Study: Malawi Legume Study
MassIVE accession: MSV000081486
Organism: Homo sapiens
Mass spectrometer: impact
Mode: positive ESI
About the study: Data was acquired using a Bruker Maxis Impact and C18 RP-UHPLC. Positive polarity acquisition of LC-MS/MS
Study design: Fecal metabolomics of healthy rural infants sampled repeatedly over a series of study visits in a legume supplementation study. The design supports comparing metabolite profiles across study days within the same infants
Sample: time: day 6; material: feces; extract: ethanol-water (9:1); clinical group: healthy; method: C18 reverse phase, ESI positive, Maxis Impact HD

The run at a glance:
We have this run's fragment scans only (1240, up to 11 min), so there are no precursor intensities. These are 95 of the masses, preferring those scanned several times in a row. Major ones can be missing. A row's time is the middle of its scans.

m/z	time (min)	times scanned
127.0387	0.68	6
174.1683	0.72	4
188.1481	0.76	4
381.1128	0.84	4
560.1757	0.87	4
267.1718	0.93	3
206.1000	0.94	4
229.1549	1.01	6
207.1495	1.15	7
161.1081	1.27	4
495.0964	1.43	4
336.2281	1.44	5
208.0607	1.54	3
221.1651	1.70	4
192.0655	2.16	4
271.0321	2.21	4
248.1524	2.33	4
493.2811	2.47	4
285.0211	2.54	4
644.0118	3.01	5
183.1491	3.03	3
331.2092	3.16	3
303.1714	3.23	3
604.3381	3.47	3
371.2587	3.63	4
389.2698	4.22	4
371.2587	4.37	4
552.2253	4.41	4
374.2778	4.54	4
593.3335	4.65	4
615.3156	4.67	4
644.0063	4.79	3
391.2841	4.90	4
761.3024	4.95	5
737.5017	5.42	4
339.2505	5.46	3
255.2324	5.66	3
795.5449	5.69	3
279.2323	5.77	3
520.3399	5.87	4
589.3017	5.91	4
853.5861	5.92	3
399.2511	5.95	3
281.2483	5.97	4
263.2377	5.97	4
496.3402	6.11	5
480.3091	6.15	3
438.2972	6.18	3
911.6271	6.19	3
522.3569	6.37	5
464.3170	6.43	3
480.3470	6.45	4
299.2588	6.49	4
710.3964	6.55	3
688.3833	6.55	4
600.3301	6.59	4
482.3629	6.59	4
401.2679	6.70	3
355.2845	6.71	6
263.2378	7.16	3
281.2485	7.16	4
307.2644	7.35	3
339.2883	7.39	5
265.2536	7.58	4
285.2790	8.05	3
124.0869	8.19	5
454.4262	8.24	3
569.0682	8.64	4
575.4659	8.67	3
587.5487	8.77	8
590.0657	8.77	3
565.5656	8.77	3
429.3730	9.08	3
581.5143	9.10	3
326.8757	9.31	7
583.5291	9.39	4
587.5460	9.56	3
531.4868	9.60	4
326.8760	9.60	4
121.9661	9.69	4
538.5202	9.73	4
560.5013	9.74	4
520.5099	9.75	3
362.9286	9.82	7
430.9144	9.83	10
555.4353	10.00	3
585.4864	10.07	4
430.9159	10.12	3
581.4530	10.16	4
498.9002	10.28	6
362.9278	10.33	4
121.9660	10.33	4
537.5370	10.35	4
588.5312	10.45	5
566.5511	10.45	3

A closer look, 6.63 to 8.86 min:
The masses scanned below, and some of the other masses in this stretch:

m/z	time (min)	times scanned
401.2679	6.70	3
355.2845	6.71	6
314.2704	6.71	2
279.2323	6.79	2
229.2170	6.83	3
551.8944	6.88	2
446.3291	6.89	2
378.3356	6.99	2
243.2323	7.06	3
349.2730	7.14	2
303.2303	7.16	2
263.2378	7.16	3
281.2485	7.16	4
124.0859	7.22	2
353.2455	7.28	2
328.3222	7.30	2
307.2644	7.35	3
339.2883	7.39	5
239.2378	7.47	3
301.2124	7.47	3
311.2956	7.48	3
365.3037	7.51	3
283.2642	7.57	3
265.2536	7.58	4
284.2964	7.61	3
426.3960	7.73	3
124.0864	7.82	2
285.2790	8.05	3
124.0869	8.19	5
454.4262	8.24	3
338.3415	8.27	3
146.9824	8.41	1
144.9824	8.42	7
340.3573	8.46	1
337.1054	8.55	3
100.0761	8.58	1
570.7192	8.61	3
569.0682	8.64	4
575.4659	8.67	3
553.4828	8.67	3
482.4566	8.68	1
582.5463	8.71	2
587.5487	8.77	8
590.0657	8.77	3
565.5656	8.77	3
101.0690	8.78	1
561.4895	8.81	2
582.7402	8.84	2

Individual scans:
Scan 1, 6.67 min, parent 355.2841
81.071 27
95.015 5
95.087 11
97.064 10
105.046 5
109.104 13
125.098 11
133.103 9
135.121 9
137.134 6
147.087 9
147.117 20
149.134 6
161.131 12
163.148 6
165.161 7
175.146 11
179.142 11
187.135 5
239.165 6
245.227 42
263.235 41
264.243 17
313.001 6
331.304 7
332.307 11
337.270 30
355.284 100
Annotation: Fragments: 245.227 C18H29+, 81.071 C6H9+. A weak lead: MG 18:2, C21H38O4, [M+H]+.

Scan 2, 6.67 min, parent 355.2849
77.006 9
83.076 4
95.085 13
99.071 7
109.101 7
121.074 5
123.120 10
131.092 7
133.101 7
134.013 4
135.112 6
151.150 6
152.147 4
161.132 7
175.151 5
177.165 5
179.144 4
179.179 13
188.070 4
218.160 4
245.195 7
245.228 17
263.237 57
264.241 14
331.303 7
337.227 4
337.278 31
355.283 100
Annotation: Probably MG 18:2, C21H38O4, as [M+H]+.

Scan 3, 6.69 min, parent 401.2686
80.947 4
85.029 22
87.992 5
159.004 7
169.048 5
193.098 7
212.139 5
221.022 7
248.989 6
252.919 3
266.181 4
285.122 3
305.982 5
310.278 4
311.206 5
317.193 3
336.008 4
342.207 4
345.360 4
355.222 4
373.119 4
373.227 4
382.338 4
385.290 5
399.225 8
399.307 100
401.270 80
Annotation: Ion formula probably C23H38NaO4+. This ion alone may not settle the call.

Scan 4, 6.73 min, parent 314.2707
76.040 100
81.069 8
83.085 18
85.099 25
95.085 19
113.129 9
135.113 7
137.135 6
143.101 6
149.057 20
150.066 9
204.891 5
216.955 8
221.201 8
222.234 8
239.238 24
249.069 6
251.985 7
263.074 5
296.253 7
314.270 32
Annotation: Neutral losses: C2H5NO2 to 239.238. Tentatively N-palmitoylglycine, CCCCCCCCCCCCCCCC(=O)NCC(=O)O or a related isomer (C18H35NO3, [M+H]+). This scan alone may not settle the call. Estimated probability 0.52.

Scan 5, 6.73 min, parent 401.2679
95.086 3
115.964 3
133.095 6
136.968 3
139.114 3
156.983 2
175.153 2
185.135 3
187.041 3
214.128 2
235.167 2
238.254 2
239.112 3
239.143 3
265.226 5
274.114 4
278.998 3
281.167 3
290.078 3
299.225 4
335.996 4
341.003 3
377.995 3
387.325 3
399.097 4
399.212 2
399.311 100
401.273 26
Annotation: Ion formula probably C23H38NaO4+. This ion alone may not settle the call. Much of the strong signal is not assigned to this ion.

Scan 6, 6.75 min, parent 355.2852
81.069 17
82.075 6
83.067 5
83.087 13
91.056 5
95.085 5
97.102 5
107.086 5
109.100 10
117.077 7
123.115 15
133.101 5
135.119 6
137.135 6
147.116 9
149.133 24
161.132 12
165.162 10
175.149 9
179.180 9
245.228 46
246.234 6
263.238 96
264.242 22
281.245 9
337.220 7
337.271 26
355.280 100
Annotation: Fragments with one fitting formula: 149.133 C11H17+, 107.086 C8H11+, 97.102 C7H13+, 95.085 C7H11+. Ranked ion formulas (unconfirmed): C21H39O4+, score 0.91. If right, neutral C21H38O4, [M+H]+. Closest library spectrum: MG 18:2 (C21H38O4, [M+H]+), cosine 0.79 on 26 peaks; too weak to name it.

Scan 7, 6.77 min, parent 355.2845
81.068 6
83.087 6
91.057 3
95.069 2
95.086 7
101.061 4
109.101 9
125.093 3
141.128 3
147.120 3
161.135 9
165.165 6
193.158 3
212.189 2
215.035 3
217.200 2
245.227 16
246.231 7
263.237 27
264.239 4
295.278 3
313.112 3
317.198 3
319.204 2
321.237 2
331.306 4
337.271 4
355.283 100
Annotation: Probably MG 18:2, C21H38O4, as [M+H]+. Estimated probability 0.74.

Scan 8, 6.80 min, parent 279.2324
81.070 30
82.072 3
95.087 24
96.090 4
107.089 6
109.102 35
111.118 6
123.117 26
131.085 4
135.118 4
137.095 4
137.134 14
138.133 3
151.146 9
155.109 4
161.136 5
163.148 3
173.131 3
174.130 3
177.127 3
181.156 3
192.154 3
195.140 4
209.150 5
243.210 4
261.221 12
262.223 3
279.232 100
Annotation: Neutral losses: H2O to 261.221, 2 H2O to 243.210. Fragment formulas: 123.117 C9H15+, 109.102 C8H13+, 81.070 C6H9+. Ion formula C18H31O2+; adduct and structure open. Estimated probability 1.00.

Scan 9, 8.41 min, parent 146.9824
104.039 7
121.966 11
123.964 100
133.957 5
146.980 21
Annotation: Likely inorganic or metal-containing ion. Estimated probability 0.80.

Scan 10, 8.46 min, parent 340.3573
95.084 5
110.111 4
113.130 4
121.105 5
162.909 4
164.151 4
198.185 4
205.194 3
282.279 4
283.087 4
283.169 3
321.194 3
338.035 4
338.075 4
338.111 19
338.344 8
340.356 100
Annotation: Ion formula probably C22H46NO+. This scan alone may not settle the call.

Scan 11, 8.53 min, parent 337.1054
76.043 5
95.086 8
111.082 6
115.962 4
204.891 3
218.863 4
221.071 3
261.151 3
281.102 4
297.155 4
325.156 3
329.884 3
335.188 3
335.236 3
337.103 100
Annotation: Ion formula probably C18H18NaO5+. This scan alone may not settle the call.

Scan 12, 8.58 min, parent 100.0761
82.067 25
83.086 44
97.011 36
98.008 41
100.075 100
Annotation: Neutral losses: H2O to 82.067. Ion formula probably C5H10NO+.

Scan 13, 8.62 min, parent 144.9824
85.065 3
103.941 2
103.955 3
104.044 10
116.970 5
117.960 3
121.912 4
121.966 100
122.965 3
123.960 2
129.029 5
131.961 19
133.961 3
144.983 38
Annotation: Likely inorganic or metal-containing ion. Estimated probability 0.80.

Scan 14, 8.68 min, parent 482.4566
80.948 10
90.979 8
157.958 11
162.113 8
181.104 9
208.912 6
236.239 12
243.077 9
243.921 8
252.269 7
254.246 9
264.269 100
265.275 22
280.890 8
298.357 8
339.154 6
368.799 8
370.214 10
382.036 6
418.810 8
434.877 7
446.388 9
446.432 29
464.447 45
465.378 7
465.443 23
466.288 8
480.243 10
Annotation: Neutral losses: H2O to 464.447. Ion formula probably C30H60NO3+. This ion alone may not settle the call. Estimated probability 0.80.

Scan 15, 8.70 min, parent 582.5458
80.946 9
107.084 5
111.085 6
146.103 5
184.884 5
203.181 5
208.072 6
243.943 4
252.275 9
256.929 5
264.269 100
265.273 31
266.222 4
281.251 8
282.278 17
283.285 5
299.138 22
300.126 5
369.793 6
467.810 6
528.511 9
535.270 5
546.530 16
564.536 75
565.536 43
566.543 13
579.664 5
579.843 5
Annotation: Neutral losses: H2O to 564.536. A weak lead: Cer 36:1;O3, C36H71NO4, [M+H]+. This scan alone may not settle the call. Estimated probability 0.69.

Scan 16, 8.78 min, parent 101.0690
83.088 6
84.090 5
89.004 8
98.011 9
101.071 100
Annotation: Ion formula probably C4H9N2O+.

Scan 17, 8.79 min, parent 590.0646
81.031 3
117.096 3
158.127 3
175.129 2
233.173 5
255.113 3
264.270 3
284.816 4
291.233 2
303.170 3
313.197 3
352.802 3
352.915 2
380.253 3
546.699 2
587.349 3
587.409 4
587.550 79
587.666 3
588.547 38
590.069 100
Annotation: Likely inorganic or metal-containing ion. This scan alone may not settle the call. Estimated probability 0.78.

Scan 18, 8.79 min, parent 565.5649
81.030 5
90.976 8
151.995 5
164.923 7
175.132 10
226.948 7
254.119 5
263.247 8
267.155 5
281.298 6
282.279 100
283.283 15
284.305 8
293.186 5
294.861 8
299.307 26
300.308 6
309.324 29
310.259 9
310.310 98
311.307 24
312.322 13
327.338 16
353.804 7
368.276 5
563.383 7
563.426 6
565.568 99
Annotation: Tentatively N-[2-(hexadecanoylamino)ethyl]octadecanamide, CCCCCCCCCCCCCCCCCC(=O)NCCNC(=O)CCCCCCCCCCCCCCC or a related isomer (C36H72N2O2, [M+H]+). This scan alone may not settle the call. Estimated probability 0.68.

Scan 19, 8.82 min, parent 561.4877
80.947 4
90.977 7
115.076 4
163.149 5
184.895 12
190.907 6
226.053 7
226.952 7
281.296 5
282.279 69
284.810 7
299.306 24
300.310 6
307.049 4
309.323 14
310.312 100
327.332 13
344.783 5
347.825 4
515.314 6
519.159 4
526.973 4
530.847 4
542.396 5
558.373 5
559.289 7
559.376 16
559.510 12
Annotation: Ion formula probably C36H65O4+. This scan alone may not settle the call. Much of the strong signal is not assigned to this ion.

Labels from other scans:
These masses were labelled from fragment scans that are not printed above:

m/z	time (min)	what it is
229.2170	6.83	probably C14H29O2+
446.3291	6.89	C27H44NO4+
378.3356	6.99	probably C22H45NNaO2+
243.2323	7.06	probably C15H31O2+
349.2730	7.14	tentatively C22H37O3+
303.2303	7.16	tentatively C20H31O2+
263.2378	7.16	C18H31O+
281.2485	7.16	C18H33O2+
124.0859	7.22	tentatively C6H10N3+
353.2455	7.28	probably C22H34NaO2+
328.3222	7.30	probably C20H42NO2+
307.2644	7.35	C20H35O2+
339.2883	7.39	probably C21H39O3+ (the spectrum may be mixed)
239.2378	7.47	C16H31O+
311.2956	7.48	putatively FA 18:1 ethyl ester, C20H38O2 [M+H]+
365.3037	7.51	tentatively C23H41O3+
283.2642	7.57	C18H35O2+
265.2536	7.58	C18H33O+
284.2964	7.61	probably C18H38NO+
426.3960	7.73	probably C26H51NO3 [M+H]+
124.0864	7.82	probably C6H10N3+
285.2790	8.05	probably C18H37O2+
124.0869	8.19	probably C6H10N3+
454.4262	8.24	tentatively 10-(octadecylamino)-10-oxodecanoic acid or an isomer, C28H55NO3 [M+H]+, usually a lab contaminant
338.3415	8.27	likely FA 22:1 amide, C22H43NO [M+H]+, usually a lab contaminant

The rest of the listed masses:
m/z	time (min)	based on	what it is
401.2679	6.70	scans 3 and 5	tentatively C23H38NaO4+
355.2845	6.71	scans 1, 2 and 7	likely MG 18:2, C21H38O4 [M+H]+
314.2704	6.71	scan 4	tentatively N-palmitoylglycine or an isomer, C18H35NO3 [M+H]+
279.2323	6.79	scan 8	C18H31O2+
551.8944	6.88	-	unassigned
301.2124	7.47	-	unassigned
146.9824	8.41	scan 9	probably an inorganic or metal-containing ion
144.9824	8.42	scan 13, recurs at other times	probably an inorganic or metal-containing ion (perhaps background, or a peak's tail)
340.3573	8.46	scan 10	tentatively C22H46NO+
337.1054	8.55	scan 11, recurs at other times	tentatively C18H18NaO5+ (perhaps background, or a peak's tail)
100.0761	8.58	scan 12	tentatively C5H10NO+
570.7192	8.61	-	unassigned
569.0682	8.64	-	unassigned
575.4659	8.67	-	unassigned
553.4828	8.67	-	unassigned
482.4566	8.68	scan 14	tentatively C30H60NO3+
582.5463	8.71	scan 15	tentatively Cer 36:1;O3, C36H71NO4 [M+H]+
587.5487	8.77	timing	probably [M+Na]+ of the molecule that gives 565.5656 (tentatively N-[2-(hexadecanoylamino)ethyl]octadecanamide or an isomer), usually a lab contaminant
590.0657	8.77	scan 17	probably an inorganic or metal-containing ion
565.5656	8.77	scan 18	tentatively N-[2-(hexadecanoylamino)ethyl]octadecanamide or an isomer, C36H72N2O2 [M+H]+, usually a lab contaminant
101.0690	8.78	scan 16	tentatively C4H9N2O+
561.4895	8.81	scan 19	tentatively C36H65O4+ (the spectrum may be mixed)
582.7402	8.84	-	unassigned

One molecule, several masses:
- At 8.77 min, 2 masses probably come from one molecule, tentatively N-[2-(hexadecanoylamino)ethyl]octadecanamide or an isomer (C36H72N2O2), usually a lab contaminant: 565.5656 [M+H]+ and 587.5487 [M+Na]+.